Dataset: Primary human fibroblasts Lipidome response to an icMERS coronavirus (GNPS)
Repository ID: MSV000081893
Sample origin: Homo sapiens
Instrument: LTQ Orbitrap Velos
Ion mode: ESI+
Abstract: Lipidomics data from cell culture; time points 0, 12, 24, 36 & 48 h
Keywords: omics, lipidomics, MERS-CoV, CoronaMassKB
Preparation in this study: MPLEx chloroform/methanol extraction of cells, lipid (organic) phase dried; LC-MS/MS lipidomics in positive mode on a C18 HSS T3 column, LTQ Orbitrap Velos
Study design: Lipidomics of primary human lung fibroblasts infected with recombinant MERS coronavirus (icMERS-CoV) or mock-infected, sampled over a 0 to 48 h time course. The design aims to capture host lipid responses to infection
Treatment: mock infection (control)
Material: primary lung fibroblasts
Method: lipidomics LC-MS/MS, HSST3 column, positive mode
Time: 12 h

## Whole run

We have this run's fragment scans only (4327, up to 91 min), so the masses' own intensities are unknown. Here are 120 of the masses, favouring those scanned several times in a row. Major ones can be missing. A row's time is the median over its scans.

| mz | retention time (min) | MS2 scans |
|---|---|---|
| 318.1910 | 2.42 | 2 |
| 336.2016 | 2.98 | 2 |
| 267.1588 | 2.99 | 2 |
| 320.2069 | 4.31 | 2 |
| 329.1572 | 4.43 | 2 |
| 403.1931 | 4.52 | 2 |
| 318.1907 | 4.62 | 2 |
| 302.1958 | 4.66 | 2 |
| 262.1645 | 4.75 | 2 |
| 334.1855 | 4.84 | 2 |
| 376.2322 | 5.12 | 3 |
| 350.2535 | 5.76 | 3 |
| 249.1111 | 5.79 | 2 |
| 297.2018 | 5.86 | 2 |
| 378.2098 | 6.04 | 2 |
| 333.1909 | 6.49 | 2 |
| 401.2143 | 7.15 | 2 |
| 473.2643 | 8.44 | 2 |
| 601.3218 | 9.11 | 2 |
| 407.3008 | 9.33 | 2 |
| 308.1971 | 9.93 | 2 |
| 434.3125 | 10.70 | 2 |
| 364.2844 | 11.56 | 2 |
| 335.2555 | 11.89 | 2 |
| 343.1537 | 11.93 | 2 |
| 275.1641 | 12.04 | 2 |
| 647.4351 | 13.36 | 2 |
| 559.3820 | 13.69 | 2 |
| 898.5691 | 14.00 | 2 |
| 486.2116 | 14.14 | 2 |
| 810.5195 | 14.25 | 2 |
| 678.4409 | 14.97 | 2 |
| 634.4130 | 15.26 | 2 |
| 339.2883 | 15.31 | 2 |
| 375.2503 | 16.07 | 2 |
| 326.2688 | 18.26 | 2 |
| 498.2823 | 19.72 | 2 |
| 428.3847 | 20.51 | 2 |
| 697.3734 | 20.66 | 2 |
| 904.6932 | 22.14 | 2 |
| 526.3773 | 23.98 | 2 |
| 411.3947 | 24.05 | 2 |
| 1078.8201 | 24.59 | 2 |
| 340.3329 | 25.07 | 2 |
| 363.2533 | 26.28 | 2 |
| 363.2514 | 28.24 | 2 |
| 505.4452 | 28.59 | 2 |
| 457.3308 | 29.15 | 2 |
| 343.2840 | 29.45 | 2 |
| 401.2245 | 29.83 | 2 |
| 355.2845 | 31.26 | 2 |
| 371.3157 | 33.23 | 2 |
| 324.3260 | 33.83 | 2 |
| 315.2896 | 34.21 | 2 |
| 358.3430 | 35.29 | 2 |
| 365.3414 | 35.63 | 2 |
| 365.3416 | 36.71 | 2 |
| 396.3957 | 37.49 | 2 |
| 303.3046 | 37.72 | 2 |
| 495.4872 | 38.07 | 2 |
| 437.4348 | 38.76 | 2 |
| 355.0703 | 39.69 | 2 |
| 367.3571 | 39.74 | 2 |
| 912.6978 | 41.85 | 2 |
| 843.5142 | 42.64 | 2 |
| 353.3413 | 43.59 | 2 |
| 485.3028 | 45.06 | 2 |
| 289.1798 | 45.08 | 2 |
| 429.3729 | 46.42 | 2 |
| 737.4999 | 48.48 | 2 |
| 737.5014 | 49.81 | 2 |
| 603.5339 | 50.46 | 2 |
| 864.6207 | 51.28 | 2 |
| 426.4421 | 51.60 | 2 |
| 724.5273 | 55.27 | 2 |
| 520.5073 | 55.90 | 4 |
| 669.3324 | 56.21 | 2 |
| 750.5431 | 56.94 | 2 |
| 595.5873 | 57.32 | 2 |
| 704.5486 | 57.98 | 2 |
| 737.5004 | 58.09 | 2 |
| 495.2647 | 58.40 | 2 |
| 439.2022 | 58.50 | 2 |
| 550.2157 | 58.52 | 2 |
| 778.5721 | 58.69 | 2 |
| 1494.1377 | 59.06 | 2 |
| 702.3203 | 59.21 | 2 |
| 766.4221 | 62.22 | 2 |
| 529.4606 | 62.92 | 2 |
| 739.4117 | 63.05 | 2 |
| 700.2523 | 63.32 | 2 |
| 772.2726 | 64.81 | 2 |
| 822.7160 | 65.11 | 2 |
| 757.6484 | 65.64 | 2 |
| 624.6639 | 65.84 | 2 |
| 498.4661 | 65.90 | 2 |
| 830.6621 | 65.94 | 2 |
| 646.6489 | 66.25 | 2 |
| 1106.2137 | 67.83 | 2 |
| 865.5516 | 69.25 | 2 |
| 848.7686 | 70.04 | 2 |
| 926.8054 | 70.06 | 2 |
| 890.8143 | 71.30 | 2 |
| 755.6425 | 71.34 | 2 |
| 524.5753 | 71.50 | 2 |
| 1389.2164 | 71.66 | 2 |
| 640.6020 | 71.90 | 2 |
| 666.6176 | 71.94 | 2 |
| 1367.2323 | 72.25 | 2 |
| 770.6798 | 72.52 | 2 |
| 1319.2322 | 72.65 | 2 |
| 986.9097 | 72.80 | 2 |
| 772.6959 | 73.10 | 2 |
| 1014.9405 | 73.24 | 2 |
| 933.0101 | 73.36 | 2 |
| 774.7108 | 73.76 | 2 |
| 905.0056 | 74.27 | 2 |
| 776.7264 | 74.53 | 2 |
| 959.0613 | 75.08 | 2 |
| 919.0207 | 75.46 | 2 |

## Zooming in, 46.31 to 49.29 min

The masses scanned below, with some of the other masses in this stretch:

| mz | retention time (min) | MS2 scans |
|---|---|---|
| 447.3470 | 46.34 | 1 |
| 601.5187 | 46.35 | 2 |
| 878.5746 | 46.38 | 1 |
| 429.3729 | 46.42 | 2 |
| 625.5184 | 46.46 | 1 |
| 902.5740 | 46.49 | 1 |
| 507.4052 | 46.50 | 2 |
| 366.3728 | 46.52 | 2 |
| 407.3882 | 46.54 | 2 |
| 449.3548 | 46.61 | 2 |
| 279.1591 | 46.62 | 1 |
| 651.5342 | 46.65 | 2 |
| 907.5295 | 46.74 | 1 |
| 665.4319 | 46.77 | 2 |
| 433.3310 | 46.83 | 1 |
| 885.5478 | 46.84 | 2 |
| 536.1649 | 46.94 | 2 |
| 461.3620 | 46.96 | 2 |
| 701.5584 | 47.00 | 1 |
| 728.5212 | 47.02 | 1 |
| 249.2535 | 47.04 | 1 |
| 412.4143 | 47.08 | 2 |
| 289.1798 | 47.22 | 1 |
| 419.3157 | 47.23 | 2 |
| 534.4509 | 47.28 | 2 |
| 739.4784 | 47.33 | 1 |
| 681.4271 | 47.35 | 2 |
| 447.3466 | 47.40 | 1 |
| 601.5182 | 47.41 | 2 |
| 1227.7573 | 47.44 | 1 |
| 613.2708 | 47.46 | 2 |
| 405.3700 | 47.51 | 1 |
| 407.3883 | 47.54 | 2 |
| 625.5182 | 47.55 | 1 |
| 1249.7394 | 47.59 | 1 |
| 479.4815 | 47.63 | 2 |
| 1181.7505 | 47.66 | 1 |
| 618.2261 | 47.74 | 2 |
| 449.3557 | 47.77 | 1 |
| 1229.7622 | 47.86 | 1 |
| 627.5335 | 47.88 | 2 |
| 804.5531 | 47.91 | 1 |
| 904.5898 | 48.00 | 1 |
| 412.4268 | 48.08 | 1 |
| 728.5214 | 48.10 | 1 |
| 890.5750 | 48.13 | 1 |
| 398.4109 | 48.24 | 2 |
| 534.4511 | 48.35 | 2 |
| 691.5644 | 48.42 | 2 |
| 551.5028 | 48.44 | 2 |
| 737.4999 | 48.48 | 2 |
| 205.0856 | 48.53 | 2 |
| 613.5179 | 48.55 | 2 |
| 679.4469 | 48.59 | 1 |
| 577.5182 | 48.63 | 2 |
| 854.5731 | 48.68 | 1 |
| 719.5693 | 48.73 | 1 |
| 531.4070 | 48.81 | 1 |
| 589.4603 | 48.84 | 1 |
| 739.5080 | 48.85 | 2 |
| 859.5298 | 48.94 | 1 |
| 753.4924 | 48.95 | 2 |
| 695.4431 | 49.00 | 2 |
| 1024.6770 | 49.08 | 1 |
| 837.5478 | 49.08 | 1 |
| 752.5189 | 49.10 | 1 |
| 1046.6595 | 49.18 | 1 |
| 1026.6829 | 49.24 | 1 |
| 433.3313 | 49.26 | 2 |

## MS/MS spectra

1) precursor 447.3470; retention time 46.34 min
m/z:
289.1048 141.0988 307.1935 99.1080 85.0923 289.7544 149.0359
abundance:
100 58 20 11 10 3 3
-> Best ion formula, uncertain: C28H47O4+. A better scan would help confirm this. Some main peaks are unassigned, so the spectrum may be mixed.

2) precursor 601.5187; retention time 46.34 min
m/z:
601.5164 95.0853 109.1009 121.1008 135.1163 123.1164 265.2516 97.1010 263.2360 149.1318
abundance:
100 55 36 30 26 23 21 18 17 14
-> Fragment formulas: 121.1008 C9H13+, 109.1009 C8H13+, 95.0853 C7H11+. C39H69O4+; most likely C39H70O5 as [M+H-H2O]+. No structure assigned.

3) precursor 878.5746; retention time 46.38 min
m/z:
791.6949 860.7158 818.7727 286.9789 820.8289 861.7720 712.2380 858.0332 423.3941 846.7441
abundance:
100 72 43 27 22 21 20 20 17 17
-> Best ion formula, uncertain: C45H85NO13P+. Some main peaks are unassigned, so the spectrum may be mixed.

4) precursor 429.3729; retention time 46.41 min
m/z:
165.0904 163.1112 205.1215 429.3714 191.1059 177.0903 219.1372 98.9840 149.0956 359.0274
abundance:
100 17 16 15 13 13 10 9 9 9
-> Composition C29H49O2+; not identified further. Class: Prenol lipids.

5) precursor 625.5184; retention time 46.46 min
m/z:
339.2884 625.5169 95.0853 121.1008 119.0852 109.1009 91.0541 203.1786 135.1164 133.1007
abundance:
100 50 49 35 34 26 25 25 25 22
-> Assigned ions: 339.2884 C21H39O3+, 95.0853 C7H11+. C41H69O4+; most likely C41H70O5 as [M+H-H2O]+. No structure assigned. Class: Glycerolipids.

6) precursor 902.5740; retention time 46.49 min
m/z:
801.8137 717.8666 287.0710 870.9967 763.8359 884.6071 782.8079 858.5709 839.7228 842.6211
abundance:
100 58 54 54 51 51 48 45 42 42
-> Best ion formula, uncertain: C47H85NO13P+. A better scan would help confirm this.

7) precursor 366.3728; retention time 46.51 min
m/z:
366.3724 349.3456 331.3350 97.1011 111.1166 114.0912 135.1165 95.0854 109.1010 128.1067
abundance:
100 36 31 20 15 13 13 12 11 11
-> C24H48NO+; most likely C24H47NO as [M+H]+. No structure assigned. Class: Fatty Acyls.

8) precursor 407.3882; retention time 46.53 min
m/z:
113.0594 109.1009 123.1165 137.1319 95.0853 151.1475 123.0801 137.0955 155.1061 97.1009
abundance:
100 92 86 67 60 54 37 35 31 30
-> Composition C27H51O2+; not identified further.

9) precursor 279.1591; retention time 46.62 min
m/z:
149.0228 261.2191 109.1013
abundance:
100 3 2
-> [M+H]+ of C16H22O4; a weak lead is Dibutyl phthalate, CCCCOC(=O)c1ccccc1C(=O)OCCCC or something close to it. Class: Benzene and substituted derivatives.

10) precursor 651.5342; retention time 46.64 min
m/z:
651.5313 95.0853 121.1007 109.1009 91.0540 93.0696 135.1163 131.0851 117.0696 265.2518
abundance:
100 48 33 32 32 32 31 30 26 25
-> Assigned product ions: 121.1007 C9H13+, 109.1009 C8H13+, 95.0853 C7H11+, 91.0540 C7H7+. C43H71O4+; most likely C43H72O5 as [M+H-H2O]+. No structure assigned. Class: Glycerolipids.

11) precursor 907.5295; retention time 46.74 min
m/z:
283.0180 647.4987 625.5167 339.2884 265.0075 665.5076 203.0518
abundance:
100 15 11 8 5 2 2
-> C47H81NaO13P+; most likely C47H81O13P as [M+Na]+. No structure assigned. Class: Glycerophospholipids.

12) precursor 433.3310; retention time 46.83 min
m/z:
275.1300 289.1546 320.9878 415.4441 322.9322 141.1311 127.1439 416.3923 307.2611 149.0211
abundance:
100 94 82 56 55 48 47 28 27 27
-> Best ion formula, uncertain: C27H45O4+. Some main peaks are unassigned, so the spectrum may be mixed.

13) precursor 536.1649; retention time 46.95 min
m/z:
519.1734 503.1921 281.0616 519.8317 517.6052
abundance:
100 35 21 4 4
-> Reads as siloxane background ion. A better scan would help confirm this.

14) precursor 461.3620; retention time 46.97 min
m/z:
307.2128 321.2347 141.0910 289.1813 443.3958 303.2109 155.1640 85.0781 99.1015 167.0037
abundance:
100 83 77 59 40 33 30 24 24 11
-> Composition C29H49O4+; not identified further. A better scan would help confirm this. Some main peaks are unassigned, so the spectrum may be mixed.

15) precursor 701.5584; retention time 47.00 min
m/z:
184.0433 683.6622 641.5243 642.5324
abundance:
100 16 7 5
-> Ranked ion formulas (unconfirmed): C39H78N2O6P+, score 0.09.

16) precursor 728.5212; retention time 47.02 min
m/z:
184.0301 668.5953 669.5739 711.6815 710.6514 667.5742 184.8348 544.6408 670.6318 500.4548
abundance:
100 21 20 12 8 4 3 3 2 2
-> C40H75NO8P+; most likely C40H74NO8P as [M+H]+. No structure assigned. A better scan would help confirm this.

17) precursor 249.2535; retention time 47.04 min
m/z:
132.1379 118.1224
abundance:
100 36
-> Fragments with one fitting formula: 132.1379 C7H18NO+, 118.1224 C6H16NO+.

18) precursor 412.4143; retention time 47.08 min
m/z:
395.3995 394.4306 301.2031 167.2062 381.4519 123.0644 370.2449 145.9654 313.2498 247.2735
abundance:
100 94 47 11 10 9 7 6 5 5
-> Best ion formula, uncertain: C26H54NO2+. Some main peaks are unassigned, so the spectrum may be mixed.

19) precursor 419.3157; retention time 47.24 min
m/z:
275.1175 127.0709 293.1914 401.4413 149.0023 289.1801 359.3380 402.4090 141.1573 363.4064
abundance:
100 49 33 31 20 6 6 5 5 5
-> Composition C26H43O4+; not identified further. A better scan would help confirm this. Some main peaks are unassigned, so the spectrum may be mixed.

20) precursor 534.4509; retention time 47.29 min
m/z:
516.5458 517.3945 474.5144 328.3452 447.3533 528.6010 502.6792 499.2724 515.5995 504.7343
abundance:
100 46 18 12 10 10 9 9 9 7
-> Best ion formula, uncertain: C33H60NO4+. A better scan would help confirm this.

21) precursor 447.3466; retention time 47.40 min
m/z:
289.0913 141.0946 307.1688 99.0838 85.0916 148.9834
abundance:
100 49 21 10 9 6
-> Best ion formula, uncertain: C28H47O4+. Some main peaks are unassigned, so the spectrum may be mixed.

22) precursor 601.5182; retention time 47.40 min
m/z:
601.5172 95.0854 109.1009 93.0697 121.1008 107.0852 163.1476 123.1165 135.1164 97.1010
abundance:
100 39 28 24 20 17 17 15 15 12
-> C39H69O4+; most likely C39H70O5 as [M+H-H2O]+. No structure assigned.

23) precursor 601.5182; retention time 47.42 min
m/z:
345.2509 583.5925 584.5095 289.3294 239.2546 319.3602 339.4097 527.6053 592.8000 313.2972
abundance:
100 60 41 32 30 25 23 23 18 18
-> Composition C39H69O4+; not identified further. A better scan would help confirm this.

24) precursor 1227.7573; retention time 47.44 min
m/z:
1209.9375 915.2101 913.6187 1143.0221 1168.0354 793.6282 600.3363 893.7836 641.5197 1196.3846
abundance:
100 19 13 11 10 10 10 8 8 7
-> Best ion formula, uncertain: C60H111N2O23+. This ion alone may not settle the call. Some main peaks are unassigned, so the spectrum may be mixed.

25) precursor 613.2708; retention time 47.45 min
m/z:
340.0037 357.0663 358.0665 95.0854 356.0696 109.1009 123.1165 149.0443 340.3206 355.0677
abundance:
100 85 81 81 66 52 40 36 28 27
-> Fragments with one fitting formula: 123.1165 C9H15+, 109.1009 C8H13+, 95.0854 C7H11+.

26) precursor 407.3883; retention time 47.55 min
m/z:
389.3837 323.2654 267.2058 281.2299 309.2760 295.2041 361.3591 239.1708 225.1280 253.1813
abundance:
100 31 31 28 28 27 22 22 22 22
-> Best ion formula, uncertain: C27H51O2+. Some main peaks are unassigned, so the spectrum may be mixed.

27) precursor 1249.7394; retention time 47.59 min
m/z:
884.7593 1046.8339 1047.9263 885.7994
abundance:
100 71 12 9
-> [M+Na]+ of C60H110N2O23; a weak lead is CCCCCCCCCCCCCC=CC(O)C(COC1OC(CO)C(OC2OC(CO)C(OC3OC(CO)C(O)C(O)C3NC(C)=O)C(OC3OC(CO)C(O)C(O)C3O)C2O)C(O)C1O)NC(=O)CCCCCCCCCCCCCCC or something close to it. Class: Sphingolipids. A better scan would help confirm this.

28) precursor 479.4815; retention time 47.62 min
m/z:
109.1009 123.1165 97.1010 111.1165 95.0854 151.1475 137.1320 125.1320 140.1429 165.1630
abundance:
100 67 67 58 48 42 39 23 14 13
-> Best ion formula, uncertain: C32H63O2+. A better scan would help confirm this.

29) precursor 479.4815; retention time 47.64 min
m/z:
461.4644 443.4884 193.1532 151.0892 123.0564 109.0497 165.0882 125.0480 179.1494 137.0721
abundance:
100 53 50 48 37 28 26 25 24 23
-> Best ion formula, uncertain: C32H63O2+. A better scan would help confirm this. Some main peaks are unassigned, so the spectrum may be mixed.

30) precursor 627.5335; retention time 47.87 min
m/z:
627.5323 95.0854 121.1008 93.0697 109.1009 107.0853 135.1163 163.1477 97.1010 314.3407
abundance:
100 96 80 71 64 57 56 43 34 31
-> C41H71O4+; most likely C41H72O5 as [M+H-H2O]+. No structure assigned. Class: Glycerolipids.

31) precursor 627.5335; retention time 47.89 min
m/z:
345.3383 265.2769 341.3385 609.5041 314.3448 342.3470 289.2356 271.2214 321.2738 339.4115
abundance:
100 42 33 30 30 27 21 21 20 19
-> Best ion formula, uncertain: C41H71O4+. A better scan would help confirm this.

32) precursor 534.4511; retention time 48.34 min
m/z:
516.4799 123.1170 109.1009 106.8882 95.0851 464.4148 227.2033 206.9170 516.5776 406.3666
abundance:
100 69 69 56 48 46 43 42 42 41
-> Best ion formula, uncertain: C33H60NO4+. A better scan would help confirm this.

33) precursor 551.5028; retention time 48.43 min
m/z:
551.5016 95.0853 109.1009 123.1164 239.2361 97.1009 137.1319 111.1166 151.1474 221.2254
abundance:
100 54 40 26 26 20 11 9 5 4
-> Composition C35H67O4+; not identified further. Class: Glycerolipids.

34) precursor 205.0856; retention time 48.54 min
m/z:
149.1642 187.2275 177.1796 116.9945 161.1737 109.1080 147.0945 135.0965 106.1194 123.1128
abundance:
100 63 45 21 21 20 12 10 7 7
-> Composition C12H13O3+; not identified further. A better scan would help confirm this. Some main peaks are unassigned, so the spectrum may be mixed.

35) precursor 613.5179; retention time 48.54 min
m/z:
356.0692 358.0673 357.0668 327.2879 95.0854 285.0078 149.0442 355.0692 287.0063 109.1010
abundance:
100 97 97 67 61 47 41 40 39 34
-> Fragments with one fitting formula: 109.1010 C8H13+, 95.0854 C7H11+.

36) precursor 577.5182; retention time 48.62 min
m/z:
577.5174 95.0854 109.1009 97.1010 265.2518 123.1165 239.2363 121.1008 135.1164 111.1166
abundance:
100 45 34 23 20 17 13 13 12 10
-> Assigned product ions: 109.1009 C8H13+, 95.0854 C7H11+. Composition C37H69O4+; not identified further. Class: Glycerolipids.

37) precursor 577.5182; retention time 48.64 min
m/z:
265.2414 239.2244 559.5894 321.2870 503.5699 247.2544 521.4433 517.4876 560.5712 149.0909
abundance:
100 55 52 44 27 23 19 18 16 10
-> Best ion formula, uncertain: C37H69O4+. A better scan would help confirm this.

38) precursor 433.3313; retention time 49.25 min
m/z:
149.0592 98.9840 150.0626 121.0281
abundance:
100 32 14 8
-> Best ion formula, uncertain: C27H45O4+. A better scan would help confirm this.

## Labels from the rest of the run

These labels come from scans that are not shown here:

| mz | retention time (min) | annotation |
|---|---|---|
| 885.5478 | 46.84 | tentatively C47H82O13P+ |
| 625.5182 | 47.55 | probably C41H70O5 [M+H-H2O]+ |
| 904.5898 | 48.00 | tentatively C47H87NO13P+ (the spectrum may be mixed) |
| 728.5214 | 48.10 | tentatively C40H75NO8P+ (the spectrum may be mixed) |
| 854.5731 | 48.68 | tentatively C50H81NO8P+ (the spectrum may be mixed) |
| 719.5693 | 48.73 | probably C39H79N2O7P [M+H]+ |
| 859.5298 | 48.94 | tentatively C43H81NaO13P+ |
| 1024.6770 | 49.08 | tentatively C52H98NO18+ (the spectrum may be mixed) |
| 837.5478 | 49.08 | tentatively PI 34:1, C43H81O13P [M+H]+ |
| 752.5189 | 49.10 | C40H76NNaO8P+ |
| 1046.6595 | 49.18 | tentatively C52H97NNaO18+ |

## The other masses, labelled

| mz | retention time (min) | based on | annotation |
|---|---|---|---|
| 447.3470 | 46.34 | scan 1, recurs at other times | tentatively C28H47O4+ (the spectrum may be mixed) (perhaps background, or a peak's tail) |
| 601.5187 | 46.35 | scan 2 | probably C39H70O5 [M+H-H2O]+ |
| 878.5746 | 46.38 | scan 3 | tentatively C45H85NO13P+ (the spectrum may be mixed) |
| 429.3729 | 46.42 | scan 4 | C29H49O2+ |
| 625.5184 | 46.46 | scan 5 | probably C41H70O5 [M+H-H2O]+ |
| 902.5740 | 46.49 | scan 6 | tentatively C47H85NO13P+ |
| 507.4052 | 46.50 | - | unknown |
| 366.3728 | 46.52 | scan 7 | probably C24H47NO [M+H]+ |
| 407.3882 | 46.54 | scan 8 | C27H51O2+ |
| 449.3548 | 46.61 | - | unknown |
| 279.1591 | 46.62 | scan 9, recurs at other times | tentatively Dibutyl phthalate or an isomer, C16H22O4 [M+H]+, usually a lab contaminant (perhaps background, or a peak's tail) |
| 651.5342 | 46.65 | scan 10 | probably C43H72O5 [M+H-H2O]+ |
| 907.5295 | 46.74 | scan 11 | probably C47H81O13P [M+Na]+ |
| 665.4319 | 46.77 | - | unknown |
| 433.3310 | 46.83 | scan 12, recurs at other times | tentatively C27H45O4+ (the spectrum may be mixed) (perhaps background, or a peak's tail) |
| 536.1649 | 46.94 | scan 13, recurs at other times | probably a siloxane background ion (perhaps background, or a peak's tail) |
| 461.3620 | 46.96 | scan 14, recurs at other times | probably C29H49O4+ (the spectrum may be mixed) (perhaps background, or a peak's tail) |
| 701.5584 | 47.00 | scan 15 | unknown |
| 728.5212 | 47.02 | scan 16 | probably C40H74NO8P [M+H]+ |
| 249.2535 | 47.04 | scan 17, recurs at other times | unknown (perhaps background, or a peak's tail) |
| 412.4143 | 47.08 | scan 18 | tentatively C26H54NO2+ (the spectrum may be mixed) |
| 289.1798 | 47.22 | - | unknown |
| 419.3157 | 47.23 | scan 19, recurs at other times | probably C26H43O4+ (the spectrum may be mixed) (perhaps background, or a peak's tail) |
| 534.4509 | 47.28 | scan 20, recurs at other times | tentatively C33H60NO4+ (perhaps background, or a peak's tail) |
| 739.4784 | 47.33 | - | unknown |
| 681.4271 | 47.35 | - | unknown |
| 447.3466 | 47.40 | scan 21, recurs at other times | tentatively C28H47O4+ (the spectrum may be mixed) (perhaps background, or a peak's tail) |
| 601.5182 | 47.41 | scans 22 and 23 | probably C39H70O5 [M+H-H2O]+ |
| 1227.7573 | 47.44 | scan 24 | tentatively C60H111N2O23+ (the spectrum may be mixed) |
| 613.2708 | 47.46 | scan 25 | unknown |
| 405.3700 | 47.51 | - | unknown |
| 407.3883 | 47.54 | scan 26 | tentatively C27H51O2+ (the spectrum may be mixed) |
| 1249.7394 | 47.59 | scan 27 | tentatively CCCCCCCCCCCCCC=CC(O)C(COC1OC(CO)C(OC2OC(CO)C(OC3OC(CO)C(O)C(O)C3NC(C)=O)C(OC3OC(CO)C(O)C(O)C3O)C2O)C(O)C1O)NC(=O)CCCCCCCCCCCCCCC or an isomer, C60H110N2O23 [M+Na]+ |
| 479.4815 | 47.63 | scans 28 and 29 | tentatively C32H63O2+ |
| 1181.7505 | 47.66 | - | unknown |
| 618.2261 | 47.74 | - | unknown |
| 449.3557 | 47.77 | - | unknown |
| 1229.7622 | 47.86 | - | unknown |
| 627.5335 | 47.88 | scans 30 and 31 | probably C41H72O5 [M+H-H2O]+ |
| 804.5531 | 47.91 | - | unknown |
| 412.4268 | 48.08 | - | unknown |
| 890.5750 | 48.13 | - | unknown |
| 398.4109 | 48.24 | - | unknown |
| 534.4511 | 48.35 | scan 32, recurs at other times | tentatively C33H60NO4+ (perhaps background, or a peak's tail) |
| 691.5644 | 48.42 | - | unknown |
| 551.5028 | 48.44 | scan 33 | C35H67O4+ |
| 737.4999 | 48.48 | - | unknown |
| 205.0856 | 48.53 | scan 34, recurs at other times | probably C12H13O3+ (the spectrum may be mixed) (perhaps background, or a peak's tail) |
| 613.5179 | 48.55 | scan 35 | unknown |
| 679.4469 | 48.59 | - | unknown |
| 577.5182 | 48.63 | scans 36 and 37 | C37H69O4+ |
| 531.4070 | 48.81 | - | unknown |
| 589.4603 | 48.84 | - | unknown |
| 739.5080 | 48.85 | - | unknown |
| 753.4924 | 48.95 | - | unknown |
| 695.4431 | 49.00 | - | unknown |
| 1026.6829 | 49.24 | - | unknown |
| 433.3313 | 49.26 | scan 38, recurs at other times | tentatively C27H45O4+ (perhaps background, or a peak's tail) |